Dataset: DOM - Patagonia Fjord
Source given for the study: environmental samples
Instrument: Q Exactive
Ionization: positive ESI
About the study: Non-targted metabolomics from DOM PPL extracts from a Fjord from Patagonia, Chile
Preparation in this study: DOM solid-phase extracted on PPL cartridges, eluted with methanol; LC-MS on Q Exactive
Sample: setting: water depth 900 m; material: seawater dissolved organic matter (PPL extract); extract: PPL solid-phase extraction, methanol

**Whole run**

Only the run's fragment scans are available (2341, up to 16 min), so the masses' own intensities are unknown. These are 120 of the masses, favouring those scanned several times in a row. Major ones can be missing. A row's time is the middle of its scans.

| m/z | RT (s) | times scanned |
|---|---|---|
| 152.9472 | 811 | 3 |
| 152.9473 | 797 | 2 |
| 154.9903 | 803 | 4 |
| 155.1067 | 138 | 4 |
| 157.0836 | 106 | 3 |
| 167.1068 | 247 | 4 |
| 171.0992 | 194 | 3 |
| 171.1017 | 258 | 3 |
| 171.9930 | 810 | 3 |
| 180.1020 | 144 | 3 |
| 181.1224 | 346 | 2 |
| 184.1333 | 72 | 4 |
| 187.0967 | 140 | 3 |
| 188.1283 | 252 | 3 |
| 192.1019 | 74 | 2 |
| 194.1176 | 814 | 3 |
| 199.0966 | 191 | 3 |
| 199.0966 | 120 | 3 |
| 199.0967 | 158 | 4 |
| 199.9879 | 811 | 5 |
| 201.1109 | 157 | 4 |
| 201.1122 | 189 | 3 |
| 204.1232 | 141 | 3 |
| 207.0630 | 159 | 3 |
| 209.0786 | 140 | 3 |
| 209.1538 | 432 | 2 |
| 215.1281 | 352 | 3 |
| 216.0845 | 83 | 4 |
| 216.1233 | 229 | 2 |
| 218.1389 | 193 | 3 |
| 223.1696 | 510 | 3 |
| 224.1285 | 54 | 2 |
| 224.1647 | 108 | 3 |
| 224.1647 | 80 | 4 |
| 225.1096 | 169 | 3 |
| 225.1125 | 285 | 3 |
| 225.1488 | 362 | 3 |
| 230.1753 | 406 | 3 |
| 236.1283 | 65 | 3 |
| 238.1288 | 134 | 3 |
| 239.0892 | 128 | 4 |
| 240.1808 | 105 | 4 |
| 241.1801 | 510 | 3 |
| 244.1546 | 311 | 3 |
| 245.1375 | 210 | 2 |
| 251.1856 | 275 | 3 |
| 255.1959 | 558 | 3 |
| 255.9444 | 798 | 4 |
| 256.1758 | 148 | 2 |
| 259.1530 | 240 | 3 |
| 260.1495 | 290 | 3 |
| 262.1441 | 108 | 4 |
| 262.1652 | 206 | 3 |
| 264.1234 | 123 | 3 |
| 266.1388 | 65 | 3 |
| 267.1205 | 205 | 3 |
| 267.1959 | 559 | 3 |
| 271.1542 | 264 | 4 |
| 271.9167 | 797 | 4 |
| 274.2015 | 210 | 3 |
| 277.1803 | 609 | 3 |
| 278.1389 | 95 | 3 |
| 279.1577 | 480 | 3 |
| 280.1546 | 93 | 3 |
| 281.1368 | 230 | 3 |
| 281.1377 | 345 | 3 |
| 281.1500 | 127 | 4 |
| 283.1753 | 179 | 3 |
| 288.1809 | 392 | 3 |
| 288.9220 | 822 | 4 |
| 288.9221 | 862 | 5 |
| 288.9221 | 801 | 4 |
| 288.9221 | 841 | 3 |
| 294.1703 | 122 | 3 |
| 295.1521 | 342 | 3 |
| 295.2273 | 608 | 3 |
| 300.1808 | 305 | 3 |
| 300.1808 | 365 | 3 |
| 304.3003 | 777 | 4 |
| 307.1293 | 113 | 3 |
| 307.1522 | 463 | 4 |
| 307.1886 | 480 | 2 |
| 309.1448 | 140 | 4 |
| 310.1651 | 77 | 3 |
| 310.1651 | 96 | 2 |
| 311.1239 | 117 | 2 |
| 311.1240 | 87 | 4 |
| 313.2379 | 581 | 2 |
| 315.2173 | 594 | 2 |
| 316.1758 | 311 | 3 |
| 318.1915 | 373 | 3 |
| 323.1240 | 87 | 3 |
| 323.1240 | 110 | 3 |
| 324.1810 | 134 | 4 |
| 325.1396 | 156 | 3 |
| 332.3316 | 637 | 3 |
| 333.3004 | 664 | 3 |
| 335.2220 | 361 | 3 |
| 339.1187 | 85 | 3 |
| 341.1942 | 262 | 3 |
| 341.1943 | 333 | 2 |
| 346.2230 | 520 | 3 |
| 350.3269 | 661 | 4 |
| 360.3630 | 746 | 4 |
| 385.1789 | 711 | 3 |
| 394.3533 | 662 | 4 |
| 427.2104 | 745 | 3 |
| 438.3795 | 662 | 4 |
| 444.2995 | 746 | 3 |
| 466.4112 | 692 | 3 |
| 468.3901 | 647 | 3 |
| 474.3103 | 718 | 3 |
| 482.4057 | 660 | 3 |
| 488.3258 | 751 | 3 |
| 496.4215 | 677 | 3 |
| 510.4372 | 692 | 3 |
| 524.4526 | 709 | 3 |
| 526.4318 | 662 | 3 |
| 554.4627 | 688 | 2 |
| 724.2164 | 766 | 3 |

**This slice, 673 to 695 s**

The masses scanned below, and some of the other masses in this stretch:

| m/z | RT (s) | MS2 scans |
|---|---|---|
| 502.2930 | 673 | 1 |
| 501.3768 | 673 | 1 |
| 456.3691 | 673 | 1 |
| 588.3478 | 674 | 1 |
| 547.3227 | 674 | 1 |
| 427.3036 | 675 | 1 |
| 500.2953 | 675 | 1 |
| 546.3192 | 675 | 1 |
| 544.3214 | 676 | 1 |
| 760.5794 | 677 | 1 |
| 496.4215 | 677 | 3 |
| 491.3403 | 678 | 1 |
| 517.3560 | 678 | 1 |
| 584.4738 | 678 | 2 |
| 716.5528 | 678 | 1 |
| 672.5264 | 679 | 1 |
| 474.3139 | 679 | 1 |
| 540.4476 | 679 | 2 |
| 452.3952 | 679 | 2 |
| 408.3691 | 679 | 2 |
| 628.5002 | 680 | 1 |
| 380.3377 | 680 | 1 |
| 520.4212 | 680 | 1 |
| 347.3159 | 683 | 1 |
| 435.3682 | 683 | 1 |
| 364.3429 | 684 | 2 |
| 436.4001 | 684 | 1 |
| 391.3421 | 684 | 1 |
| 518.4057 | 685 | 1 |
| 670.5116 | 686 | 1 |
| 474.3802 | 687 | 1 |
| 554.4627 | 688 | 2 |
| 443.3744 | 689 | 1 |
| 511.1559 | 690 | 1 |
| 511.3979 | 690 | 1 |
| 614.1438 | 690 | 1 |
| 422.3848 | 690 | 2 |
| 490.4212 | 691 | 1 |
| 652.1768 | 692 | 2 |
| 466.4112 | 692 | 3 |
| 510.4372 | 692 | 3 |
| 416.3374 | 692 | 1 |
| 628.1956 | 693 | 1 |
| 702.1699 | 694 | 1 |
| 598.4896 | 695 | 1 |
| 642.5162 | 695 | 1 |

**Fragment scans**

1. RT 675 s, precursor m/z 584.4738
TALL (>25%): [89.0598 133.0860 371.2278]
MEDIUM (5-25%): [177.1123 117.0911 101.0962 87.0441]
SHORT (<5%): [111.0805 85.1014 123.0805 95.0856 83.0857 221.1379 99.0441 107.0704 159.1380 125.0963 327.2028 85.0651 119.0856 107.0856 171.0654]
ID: Tentatively CCCCCCCCCCCCCCOCCOCCOCCOCCOCCOCCOCCOCCO or a related isomer (C30H62O9, [M+NH4]+). (p = 0.57). Likely class: Organooxygen compounds.
Peaks:
- m/z 85.1014 C6H13+
- m/z 87.0441 C4H7O2+
- m/z 89.0598 C4H9O2+
- m/z 101.0962 C6H13O+
- m/z 111.0805 C7H11O+
- m/z 117.0911 C6H13O2+
- m/z 177.1123 C8H17O4+
- m/z 371.2278 C16H35O9+

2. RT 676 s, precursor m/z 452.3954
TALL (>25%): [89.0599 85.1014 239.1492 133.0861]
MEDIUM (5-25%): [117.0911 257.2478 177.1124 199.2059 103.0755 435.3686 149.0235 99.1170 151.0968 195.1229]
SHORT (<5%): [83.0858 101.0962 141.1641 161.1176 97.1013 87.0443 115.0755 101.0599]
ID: Tentatively CCCCCCCCCCCCCCOCCOCCOCCOCCOCCO or a related isomer (C24H50O6, [M+NH4]+). (p = 0.69). Likely class: Organooxygen compounds.
Peaks:
- m/z 83.0858 C6H11+
- m/z 85.1014 C6H13+
- m/z 99.1170 C7H15+
- m/z 101.0962 C6H13O+
- m/z 103.0755 C5H11O2+
- m/z 117.0911 C6H13O2+
- m/z 141.1641 C10H21+
- m/z 151.0968 C6H15O4+
- m/z 161.1176 C8H17O3+
- m/z 195.1229 C8H19O5+
- m/z 199.2059 C13H27O+
- m/z 239.1492 C10H23O6+
- m/z 435.3686 C24H51O6+ (NH3 lost)

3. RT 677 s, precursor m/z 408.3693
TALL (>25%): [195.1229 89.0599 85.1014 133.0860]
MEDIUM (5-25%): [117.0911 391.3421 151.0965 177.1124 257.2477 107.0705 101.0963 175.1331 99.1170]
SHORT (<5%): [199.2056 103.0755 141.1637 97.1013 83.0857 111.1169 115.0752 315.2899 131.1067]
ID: C22H50NO5+; most likely C22H46O5 as [M+NH4]+. No structure assigned. (p = 0.98). Likely class: Organooxygen compounds.
Peaks:
- m/z 85.1014 C6H13+
- m/z 99.1170 C7H15+
- m/z 101.0963 C6H13O+
- m/z 103.0755 C5H11O2+
- m/z 107.0705 C4H11O3+
- m/z 117.0911 C6H13O2+
- m/z 151.0965 C6H15O4+
- m/z 175.1331 C9H19O3+
- m/z 195.1229 C8H19O5+
- m/z 199.2056 C13H27O+
- m/z 391.3421 C22H47O5+ (NH3 lost)
Chance of each structure for C22H46O5 [M+NH4]+:
- CCCCCCCCCCOCC(C)OCC(C)OCC(C)OCC(C)O 25%
- 2-[2-[2-(2-tetradecoxyethoxy)ethoxy]ethoxy]ethanol, CCCCCCCCCCCCCCOCCOCCOCCOCCO 14%
- 1-[2-[2-[2-(2-butoxyethoxy)ethoxy]ethoxy]ethoxy]decane, CCCCCCCCCCOCCOCCOCCOCCOCCCC 10%
- something else 51%

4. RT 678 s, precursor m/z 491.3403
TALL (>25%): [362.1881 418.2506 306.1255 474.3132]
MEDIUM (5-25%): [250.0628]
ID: Best ion formula, uncertain: C28H48N2O3P+. Another ion of the same compound would help confirm this. (p = 0.71).
Peaks:
- m/z 250.0628 C12H13NO3P+
- m/z 306.1255 C16H21NO3P+
- m/z 362.1881 C20H29NO3P+
- m/z 418.2506 C24H37NO3P+ (C4H11N lost)
- m/z 474.3132 C28H45NO3P+ (NH3 lost)

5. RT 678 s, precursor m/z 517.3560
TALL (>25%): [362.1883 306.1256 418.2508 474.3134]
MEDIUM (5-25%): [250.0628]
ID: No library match. Formula candidates: C31H50ClN2O2+ 0.28.

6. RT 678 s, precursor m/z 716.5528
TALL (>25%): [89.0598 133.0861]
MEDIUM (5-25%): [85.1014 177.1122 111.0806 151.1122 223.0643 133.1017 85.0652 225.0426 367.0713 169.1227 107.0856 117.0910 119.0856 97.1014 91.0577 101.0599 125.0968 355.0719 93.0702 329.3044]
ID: C36H78NO12+; most likely C36H74O12 as [M+NH4]+. No structure assigned. (p = 0.75).
Peaks:
- m/z 85.0652 C5H9O+
- m/z 85.1014 C6H13+
- m/z 89.0598 C4H9O2+
- m/z 93.0702 C7H9+
- m/z 97.1014 C7H13+
- m/z 101.0599 C5H9O2+
- m/z 107.0856 C8H11+
- m/z 111.0806 C7H11O+
- m/z 117.0910 C6H13O2+
- m/z 119.0856 C9H11+
- m/z 125.0968 C8H13O+
- m/z 151.1122 C10H15O+
- m/z 169.1227 C10H17O2+
- m/z 177.1122 C8H17O4+
- m/z 329.3044 C20H41O3+

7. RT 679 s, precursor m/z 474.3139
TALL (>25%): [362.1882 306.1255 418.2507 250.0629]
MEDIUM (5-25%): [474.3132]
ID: Best ion formula, uncertain: C28H45NO3P+. (p = 0.72). Likely class: Benzene and substituted derivatives.
Peaks:
- m/z 250.0629 C12H13NO3P+
- m/z 306.1255 C16H21NO3P+
- m/z 362.1882 C20H29NO3P+
- m/z 418.2507 C24H37NO3P+ (C4H8 lost)
- m/z 474.3132 C28H45NO3P+ precursor
Chance of each structure for C28H44NO3P [M+H]+:
- CC(C)(C)c1ccc(OP(N)(=O)Oc2ccc(C(C)(C)C)cc2C(C)(C)C)c(C(C)(C)C)c1 (in silico) 18%
- something else 82%

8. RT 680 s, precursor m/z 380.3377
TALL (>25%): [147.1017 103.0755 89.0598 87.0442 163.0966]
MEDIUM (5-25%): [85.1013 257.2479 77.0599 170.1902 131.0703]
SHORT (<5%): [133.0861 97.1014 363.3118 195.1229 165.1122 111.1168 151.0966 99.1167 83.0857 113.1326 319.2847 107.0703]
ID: C20H46NO5+; most likely C20H42O5 as [M+NH4]+. No structure assigned. (p = 0.89). Likely class: Organooxygen compounds.
Peaks:
- m/z 77.0599 C3H9O2+
- m/z 85.1013 C6H13+
- m/z 87.0442 C4H7O2+
- m/z 97.1014 C7H13+
- m/z 103.0755 C5H11O2+
- m/z 131.0703 C6H11O3+
- m/z 147.1017 C7H15O3+
- m/z 163.0966 C7H15O4+
- m/z 170.1902 C11H24N+
- m/z 363.3118 C20H43O5+ (NH3 lost)
Chance of each structure for C20H42O5 [M+NH4]+:
- 3,6,9,12-Tetraoxatetracosan-1-ol, CCCCCCCCCCCCOCCOCCOCCOCCO 26%
- 1-[2-[2-[2-(2-methoxyethoxy)ethoxy]ethoxy]ethoxy]undecane, CCCCCCCCCCCOCCOCCOCCOCCOC 5%
- something else 69%

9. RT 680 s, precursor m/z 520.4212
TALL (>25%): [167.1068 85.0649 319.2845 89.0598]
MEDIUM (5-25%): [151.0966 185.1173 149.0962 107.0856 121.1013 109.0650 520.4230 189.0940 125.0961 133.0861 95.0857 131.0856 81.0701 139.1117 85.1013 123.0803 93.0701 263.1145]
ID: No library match. Formula candidates: C28H58NO7+ 0.82. Top candidate: [M+NH4]+ of C28H54O7. Assuming C28H58NO7+: peaks explained: 319.2845 C18H39O4+, 185.1173 C10H17O3+, 167.1068 C10H15O2+, 151.0966 C6H15O4+, 149.0962 C10H13O+, 139.1117 C9H15O+, 131.0856 C10H11+, 125.0961 C8H13O+, 109.0650 C7H9O+, 107.0856 C8H11+, 95.0857 C7H11+, 93.0701 C7H9+, 85.1013 C6H13+, 85.0649 C5H9O+, 81.0701 C6H9+.

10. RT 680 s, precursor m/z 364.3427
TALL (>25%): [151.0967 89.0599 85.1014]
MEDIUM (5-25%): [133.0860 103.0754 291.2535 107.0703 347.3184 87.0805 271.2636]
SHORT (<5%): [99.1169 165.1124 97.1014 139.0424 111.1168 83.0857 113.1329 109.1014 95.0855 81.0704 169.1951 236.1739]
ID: Tentatively 2-[2-(2-tetradecoxyethoxy)ethoxy]ethanol, CCCCCCCCCCCCCCOCCOCCOCCO or a related isomer (C20H42O4, [M+NH4]+). (p = 0.59). Likely class: Organooxygen compounds.
Peaks:
- m/z 85.1014 C6H13+
- m/z 87.0805 C5H11O+
- m/z 99.1169 C7H15+
- m/z 103.0754 C5H11O2+
- m/z 107.0703 C4H11O3+
- m/z 151.0967 C6H15O4+
- m/z 165.1124 C7H17O4+
- m/z 271.2636 C17H35O2+
- m/z 291.2535 C16H35O4+ (C4H11N lost)

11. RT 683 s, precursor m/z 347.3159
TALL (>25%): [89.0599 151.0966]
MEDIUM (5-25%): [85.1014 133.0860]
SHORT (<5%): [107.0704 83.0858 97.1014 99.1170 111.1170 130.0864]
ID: Appears at about the same time as scan 10, and together they fit one molecule, C20H42O4, as [M+NH4]+ there and [M+H]+ here. Likely 2-[2-(2-tetradecoxyethoxy)ethoxy]ethanol, CCCCCCCCCCCCCCOCCOCCOCCO or a close isomer (C20H42O4, [M+H]+). (p = 0.72). Likely class: Organooxygen compounds.
Peaks:
- m/z 85.1014 C6H13+
- m/z 107.0704 C4H11O3+
- m/z 151.0966 C6H15O4+

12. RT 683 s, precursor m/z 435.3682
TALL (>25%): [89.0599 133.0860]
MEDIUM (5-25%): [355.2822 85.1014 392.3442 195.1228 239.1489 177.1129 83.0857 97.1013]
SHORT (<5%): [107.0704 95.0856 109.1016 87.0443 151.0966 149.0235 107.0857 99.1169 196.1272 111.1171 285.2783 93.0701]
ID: Comes out with scan 2, and the two masses fit one molecule, C24H50O6, as [M+NH4]+ there and [M+H]+ here. Tentatively CCCCCCCCCCCCCCOCCOCCOCCOCCOCCO or a related isomer (C24H50O6, [M+H]+). (p = 0.55). Likely class: Organooxygen compounds.
Peaks:
- m/z 83.0857 C6H11+
- m/z 85.1014 C6H13+
- m/z 97.1013 C7H13+
- m/z 107.0704 C4H11O3+
- m/z 195.1228 C8H19O5+
- m/z 239.1489 C10H23O6+

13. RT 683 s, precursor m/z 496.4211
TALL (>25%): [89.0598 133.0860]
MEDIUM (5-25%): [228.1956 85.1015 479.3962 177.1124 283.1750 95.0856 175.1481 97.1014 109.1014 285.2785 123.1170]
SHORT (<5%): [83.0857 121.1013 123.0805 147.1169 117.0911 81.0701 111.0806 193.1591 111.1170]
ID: Tentatively 3,6,9,12,15,18-Hexaoxadotriacontan-1-ol, CCCCCCCCCCCCCCOCCOCCOCCOCCOCCOCCO or a related isomer (C26H54O7, [M+NH4]+). (p = 0.56). Likely class: Organooxygen compounds.
Peaks:
- m/z 83.0857 C6H11+
- m/z 85.1015 C6H13+
- m/z 95.0856 C7H11+
- m/z 97.1014 C7H13+
- m/z 109.1014 C8H13+
- m/z 123.1170 C9H15+
- m/z 147.1169 C11H15+
- m/z 175.1481 C13H19+
- m/z 228.1956 C13H26NO2+
- m/z 283.1750 C12H27O7+

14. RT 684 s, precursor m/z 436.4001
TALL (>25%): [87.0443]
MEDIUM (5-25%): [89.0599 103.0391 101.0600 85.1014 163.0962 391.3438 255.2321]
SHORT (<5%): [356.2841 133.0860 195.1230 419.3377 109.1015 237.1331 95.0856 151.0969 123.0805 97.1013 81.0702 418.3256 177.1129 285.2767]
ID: C24H54NO5+; most likely C24H50O5 as [M+NH4]+. No structure assigned. A better scan would help confirm this. (p = 0.77).
Peaks:
- m/z 85.1014 C6H13+
- m/z 87.0443 C4H7O2+
- m/z 101.0600 C5H9O2+
- m/z 103.0391 C4H7O3+
- m/z 163.0962 C7H15O4+
Chance of each structure for C24H50O5 [M+NH4]+:
- 2-[2-[2-(2-hexadecoxyethoxy)ethoxy]ethoxy]ethanol, CCCCCCCCCCCCCCCCOCCOCCOCCOCCO 36%
- something else 64%

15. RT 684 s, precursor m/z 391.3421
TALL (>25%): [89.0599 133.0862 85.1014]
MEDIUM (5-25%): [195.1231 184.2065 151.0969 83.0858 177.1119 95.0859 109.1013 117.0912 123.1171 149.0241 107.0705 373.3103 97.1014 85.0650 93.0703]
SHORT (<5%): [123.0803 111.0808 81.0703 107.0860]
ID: Tentatively 2-[2-[2-(2-tetradecoxyethoxy)ethoxy]ethoxy]ethanol, CCCCCCCCCCCCCCOCCOCCOCCOCCO or a related isomer (C22H46O5, [M+H]+). (p = 0.50). Likely class: Organooxygen compounds.
Peaks:
- m/z 81.0703 C6H9+
- m/z 83.0858 C6H11+
- m/z 85.0650 C5H9O+
- m/z 85.1014 C6H13+
- m/z 93.0703 C7H9+
- m/z 95.0859 C7H11+
- m/z 97.1014 C7H13+
- m/z 107.0705 C4H11O3+
- m/z 107.0860 C8H11+
- m/z 109.1013 C8H13+
- m/z 111.0808 C7H11O+
- m/z 117.0912 C6H13O2+
- m/z 123.1171 C9H15+
- m/z 151.0969 C6H15O4+
- m/z 195.1231 C8H19O5+
Chance of each structure for C22H46O5 [M+H]+:
- 2-[2-[2-(2-tetradecoxyethoxy)ethoxy]ethoxy]ethanol, CCCCCCCCCCCCCCOCCOCCOCCOCCO 37%
- something else 63%

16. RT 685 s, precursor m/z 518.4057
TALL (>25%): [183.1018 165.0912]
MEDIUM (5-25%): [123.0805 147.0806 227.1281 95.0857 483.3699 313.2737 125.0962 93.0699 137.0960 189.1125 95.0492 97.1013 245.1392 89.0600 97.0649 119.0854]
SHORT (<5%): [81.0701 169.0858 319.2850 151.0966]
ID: Best ion formula, uncertain: C28H56NO7+. A better scan would help confirm this. (p = 0.81).
Peaks:
- m/z 81.0701 C6H9+
- m/z 93.0699 C7H9+
- m/z 95.0492 C6H7O+
- m/z 95.0857 C7H11+
- m/z 97.0649 C6H9O+
- m/z 97.1013 C7H13+
- m/z 119.0854 C9H11+
- m/z 125.0962 C8H13O+
- m/z 137.0960 C9H13O+
- m/z 147.0806 C10H11O+
- m/z 151.0966 C6H15O4+
- m/z 165.0912 C10H13O2+
- m/z 169.0858 C9H13O3+
- m/z 183.1018 C10H15O3+
- m/z 189.1125 C9H17O4+
- m/z 227.1281 C12H19O4+
- m/z 245.1392 C12H21O5+
- m/z 313.2737 C19H37O3+
- m/z 319.2850 C18H39O4+
- m/z 483.3699 C28H51O6+ (H2O + NH3 lost)

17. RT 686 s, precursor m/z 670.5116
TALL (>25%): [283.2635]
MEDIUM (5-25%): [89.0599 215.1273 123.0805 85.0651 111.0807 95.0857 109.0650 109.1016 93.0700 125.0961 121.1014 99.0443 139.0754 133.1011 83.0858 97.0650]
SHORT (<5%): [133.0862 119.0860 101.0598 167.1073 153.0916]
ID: Best ion formula, uncertain: C34H72NO11+. The call may need more than this one scan. (p = 0.63).
Peaks:
- m/z 83.0858 C6H11+
- m/z 85.0651 C5H9O+
- m/z 89.0599 C4H9O2+
- m/z 93.0700 C7H9+
- m/z 95.0857 C7H11+
- m/z 97.0650 C6H9O+
- m/z 99.0443 C5H7O2+
- m/z 101.0598 C5H9O2+
- m/z 109.0650 C7H9O+
- m/z 109.1016 C8H13+
- m/z 111.0807 C7H11O+
- m/z 119.0860 C9H11+
- m/z 125.0961 C8H13O+
- m/z 139.0754 C8H11O2+
- m/z 153.0916 C9H13O2+
- m/z 167.1073 C10H15O2+
- m/z 215.1273 C11H19O4+
- m/z 283.2635 C18H35O2+
Chance of each structure for C34H68O11 [M+NH4]+:
- C=COCCOCCOCCOCCOCCOCCOCCOCCOCCOCCOCCCCCCCCCCCC 12%
- something else 88%

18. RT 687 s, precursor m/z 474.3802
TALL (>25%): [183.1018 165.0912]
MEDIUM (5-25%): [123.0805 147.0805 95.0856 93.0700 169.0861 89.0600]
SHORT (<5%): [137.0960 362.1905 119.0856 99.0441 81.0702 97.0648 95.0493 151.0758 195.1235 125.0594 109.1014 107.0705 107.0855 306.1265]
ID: Best ion formula, uncertain: C26H52NO6+. Another ion of the same compound would help confirm this. (p = 0.54).
Peaks:
- m/z 81.0702 C6H9+
- m/z 93.0700 C7H9+
- m/z 95.0493 C6H7O+
- m/z 95.0856 C7H11+
- m/z 97.0648 C6H9O+
- m/z 99.0441 C5H7O2+
- m/z 119.0856 C9H11+
- m/z 137.0960 C9H13O+
- m/z 147.0805 C10H11O+
- m/z 165.0912 C10H13O2+
- m/z 169.0861 C9H13O3+
- m/z 183.1018 C10H15O3+

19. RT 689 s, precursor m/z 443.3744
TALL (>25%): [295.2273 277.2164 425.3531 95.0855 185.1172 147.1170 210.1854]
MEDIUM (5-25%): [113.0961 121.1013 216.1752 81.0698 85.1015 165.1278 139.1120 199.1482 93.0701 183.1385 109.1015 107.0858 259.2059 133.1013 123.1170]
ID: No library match. Formula: undetermined. Small ions: 165.1278 C11H17O+, 147.1170 C11H15+, 139.1120 C9H15O+, 123.1170 C9H15+, 113.0961 C7H13O+, 109.1015 C8H13+, 107.0858 C8H11+, 95.0855 C7H11+, 93.0701 C7H9+, 85.1015 C6H13+, 81.0698 C6H9+.

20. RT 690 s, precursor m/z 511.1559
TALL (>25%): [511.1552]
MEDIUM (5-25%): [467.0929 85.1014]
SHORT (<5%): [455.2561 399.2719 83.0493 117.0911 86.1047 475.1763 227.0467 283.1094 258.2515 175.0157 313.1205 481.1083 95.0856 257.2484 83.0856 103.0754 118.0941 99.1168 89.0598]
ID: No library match. Formula: undetermined. Small ions: 117.0911 C6H13O2+, 95.0856 C7H11+, 85.1014 C6H13+, 83.0856 C6H11+, 83.0493 C5H7O+.

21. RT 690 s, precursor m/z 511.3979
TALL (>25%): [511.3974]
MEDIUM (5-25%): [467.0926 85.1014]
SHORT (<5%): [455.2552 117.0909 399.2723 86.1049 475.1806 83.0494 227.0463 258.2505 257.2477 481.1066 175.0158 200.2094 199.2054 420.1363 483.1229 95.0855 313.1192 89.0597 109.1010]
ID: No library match. Formula: undetermined. Small ions: 117.0909 C6H13O2+, 109.1010 C8H13+, 95.0855 C7H11+, 89.0597 C4H9O2+, 85.1014 C6H13+, 83.0494 C5H7O+.

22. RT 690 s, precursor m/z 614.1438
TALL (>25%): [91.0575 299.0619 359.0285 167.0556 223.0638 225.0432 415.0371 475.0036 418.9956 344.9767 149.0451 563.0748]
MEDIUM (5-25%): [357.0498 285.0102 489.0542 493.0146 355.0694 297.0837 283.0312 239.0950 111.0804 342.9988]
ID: Reads as siloxane background ion. (p = 0.95)

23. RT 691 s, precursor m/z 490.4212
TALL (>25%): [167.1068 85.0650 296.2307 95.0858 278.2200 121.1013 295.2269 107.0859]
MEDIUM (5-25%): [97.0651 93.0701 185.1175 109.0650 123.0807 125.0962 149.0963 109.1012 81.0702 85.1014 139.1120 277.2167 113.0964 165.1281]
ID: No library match. Formula: undetermined. Small ions: 167.1068 C10H15O2+, 149.0963 C10H13O+, 139.1120 C9H15O+, 125.0962 C8H13O+, 113.0964 C7H13O+, 109.1012 C8H13+, 109.0650 C7H9O+, 107.0859 C8H11+, 97.0651 C6H9O+, 95.0858 C7H11+, 93.0701 C7H9+, 85.1014 C6H13+, 85.0650 C5H9O+, 81.0702 C6H9+.

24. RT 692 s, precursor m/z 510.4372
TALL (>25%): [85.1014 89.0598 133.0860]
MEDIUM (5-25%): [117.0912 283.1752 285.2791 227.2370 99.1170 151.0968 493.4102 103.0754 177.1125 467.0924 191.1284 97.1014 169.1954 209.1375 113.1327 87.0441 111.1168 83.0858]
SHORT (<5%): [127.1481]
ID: Tentatively CCCCCCCCCCCCCCCOCCOCCOCCOCCOCCOCCO or a related isomer (C27H56O7, [M+NH4]+). (p = 0.51). Likely class: Organooxygen compounds.
Peaks:
- m/z 83.0858 C6H11+
- m/z 85.1014 C6H13+
- m/z 87.0441 C4H7O2+
- m/z 97.1014 C7H13+
- m/z 99.1170 C7H15+
- m/z 103.0754 C5H11O2+
- m/z 111.1168 C8H15+
- m/z 113.1327 C8H17+
- m/z 117.0912 C6H13O2+
- m/z 127.1481 C9H19+
- m/z 151.0968 C6H15O4+
- m/z 169.1954 C12H25+
- m/z 191.1284 C9H19O4+
- m/z 227.2370 C15H31O+
- m/z 283.1752 C12H27O7+
- m/z 493.4102 C27H57O7+ (NH3 lost)
Chance of each structure for C27H56O7 [M+NH4]+:
- CCCCCCCCCCCCCCCOCCOCCOCCOCCOCCOCCO 29%
- CCCCCCCCCCCCOCC(C)OCC(C)OCC(C)OCCOCCOCCO 8%
- CCCCCCCCCCCCCOCCOCCOCCOCCOCCOCCOCC 4%
- something else 59%

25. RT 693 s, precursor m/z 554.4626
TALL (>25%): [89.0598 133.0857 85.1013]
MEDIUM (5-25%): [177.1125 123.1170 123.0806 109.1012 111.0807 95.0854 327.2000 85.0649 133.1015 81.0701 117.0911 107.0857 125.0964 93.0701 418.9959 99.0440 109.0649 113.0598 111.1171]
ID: C29H64NO8+; most likely C29H60O8 as [M+NH4]+. No structure assigned. (p = 0.82). Likely class: Organooxygen compounds. A better scan would help confirm this.
Peaks:
- m/z 81.0701 C6H9+
- m/z 85.0649 C5H9O+
- m/z 85.1013 C6H13+
- m/z 93.0701 C7H9+
- m/z 95.0854 C7H11+
- m/z 99.0440 C5H7O2+
- m/z 107.0857 C8H11+
- m/z 109.0649 C7H9O+
- m/z 109.1012 C8H13+
- m/z 111.0807 C7H11O+
- m/z 111.1171 C8H15+
- m/z 113.0598 C6H9O2+
- m/z 117.0911 C6H13O2+
- m/z 123.1170 C9H15+
- m/z 125.0964 C8H13O+

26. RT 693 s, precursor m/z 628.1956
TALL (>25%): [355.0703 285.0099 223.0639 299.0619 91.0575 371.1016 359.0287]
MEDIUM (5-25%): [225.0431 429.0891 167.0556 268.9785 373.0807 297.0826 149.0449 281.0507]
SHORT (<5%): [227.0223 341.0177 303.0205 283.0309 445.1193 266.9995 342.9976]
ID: Reads as siloxane background ion. (p = 0.95)

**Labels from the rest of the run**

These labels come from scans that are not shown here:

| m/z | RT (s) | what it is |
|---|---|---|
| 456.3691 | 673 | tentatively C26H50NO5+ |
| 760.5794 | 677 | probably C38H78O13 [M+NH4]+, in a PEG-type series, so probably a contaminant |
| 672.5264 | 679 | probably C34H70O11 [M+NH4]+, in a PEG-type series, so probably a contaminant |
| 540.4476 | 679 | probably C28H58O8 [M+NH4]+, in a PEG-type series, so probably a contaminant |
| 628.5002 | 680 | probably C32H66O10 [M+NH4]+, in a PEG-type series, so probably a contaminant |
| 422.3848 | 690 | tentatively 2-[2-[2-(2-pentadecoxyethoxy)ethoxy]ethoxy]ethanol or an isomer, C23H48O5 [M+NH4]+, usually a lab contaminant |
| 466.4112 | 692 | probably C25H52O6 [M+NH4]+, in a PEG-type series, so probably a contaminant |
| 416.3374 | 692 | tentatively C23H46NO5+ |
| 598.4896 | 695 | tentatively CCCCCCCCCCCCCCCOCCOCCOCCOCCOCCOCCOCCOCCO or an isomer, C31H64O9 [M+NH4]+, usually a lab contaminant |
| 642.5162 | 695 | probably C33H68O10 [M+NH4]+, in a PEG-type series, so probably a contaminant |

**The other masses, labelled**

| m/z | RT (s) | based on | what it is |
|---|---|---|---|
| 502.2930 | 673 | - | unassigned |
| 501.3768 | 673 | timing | probably [M+Na]+ of the molecule that gives 496.4215 (tentatively 3,6,9,12,15,18-Hexaoxadotriacontan-1-ol or an isomer), usually a lab contaminant |
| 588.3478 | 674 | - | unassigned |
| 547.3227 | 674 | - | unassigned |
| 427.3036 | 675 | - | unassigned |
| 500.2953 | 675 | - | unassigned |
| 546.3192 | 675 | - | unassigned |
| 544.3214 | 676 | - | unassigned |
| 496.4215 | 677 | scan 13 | tentatively 3,6,9,12,15,18-Hexaoxadotriacontan-1-ol or an isomer, C26H54O7 [M+NH4]+, usually a lab contaminant |
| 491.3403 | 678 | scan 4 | tentatively C28H48N2O3P+ |
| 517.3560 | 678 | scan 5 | unassigned |
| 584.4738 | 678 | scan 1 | tentatively CCCCCCCCCCCCCCOCCOCCOCCOCCOCCOCCOCCOCCO or an isomer, C30H62O9 [M+NH4]+, usually a lab contaminant |
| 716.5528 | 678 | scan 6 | probably C36H74O12 [M+NH4]+, in a PEG-type series, so probably a contaminant |
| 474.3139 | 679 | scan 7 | tentatively C28H45NO3P+ |
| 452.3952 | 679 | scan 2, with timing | probably [M+NH4]+ of the molecule that gives 435.3682 (tentatively CCCCCCCCCCCCCCOCCOCCOCCOCCOCCO or an isomer), usually a lab contaminant |
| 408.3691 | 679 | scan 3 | probably C22H46O5 [M+NH4]+, in a PEG-type series, so probably a contaminant |
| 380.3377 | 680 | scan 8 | probably C20H42O5 [M+NH4]+, in a PEG-type series, so probably a contaminant |
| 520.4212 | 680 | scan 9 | unassigned |
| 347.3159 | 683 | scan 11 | likely 2-[2-(2-tetradecoxyethoxy)ethoxy]ethanol or an isomer, C20H42O4 [M+H]+, usually a lab contaminant |
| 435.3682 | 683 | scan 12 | tentatively CCCCCCCCCCCCCCOCCOCCOCCOCCOCCO or an isomer, C24H50O6 [M+H]+, usually a lab contaminant |
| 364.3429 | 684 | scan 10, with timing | probably [M+NH4]+ of the molecule that gives 347.3159 (likely 2-[2-(2-tetradecoxyethoxy)ethoxy]ethanol or an isomer), usually a lab contaminant |
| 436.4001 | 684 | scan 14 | probably C24H50O5 [M+NH4]+, in a PEG-type series, so probably a contaminant |
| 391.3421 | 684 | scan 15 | tentatively 2-[2-[2-(2-tetradecoxyethoxy)ethoxy]ethoxy]ethanol or an isomer, C22H46O5 [M+H]+, usually a lab contaminant |
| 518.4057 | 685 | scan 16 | tentatively C28H56NO7+ |
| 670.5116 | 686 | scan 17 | tentatively C34H72NO11+ |
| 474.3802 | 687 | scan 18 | tentatively C26H52NO6+ |
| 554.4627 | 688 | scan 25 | probably C29H60O8 [M+NH4]+, in a PEG-type series, so probably a contaminant |
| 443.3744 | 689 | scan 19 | unassigned |
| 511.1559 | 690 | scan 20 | unassigned |
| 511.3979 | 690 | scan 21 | unassigned |
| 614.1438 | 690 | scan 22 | probably a siloxane background ion |
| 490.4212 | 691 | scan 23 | unassigned |
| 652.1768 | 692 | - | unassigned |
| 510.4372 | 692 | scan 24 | tentatively CCCCCCCCCCCCCCCOCCOCCOCCOCCOCCOCCO or an isomer, C27H56O7 [M+NH4]+, usually a lab contaminant |
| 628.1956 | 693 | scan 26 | probably a siloxane background ion |
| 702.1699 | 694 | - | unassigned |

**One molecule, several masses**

- At 677 s, 2 masses probably come from one molecule, tentatively 3,6,9,12,15,18-Hexaoxadotriacontan-1-ol or an isomer (C26H54O7), usually a lab contaminant: 496.4215 [M+NH4]+ and 501.3768 [M+Na]+.
- At 683 s, 2 masses probably come from one molecule, likely 2-[2-(2-tetradecoxyethoxy)ethoxy]ethanol or an isomer (C20H42O4), usually a lab contaminant: 347.3159 [M+H]+ and 364.3429 [M+NH4]+.
- At 683 s, 2 masses probably come from one molecule, tentatively CCCCCCCCCCCCCCOCCOCCOCCOCCOCCO or an isomer (C24H50O6), usually a lab contaminant: 435.3682 [M+H]+ and 452.3952 [M+NH4]+.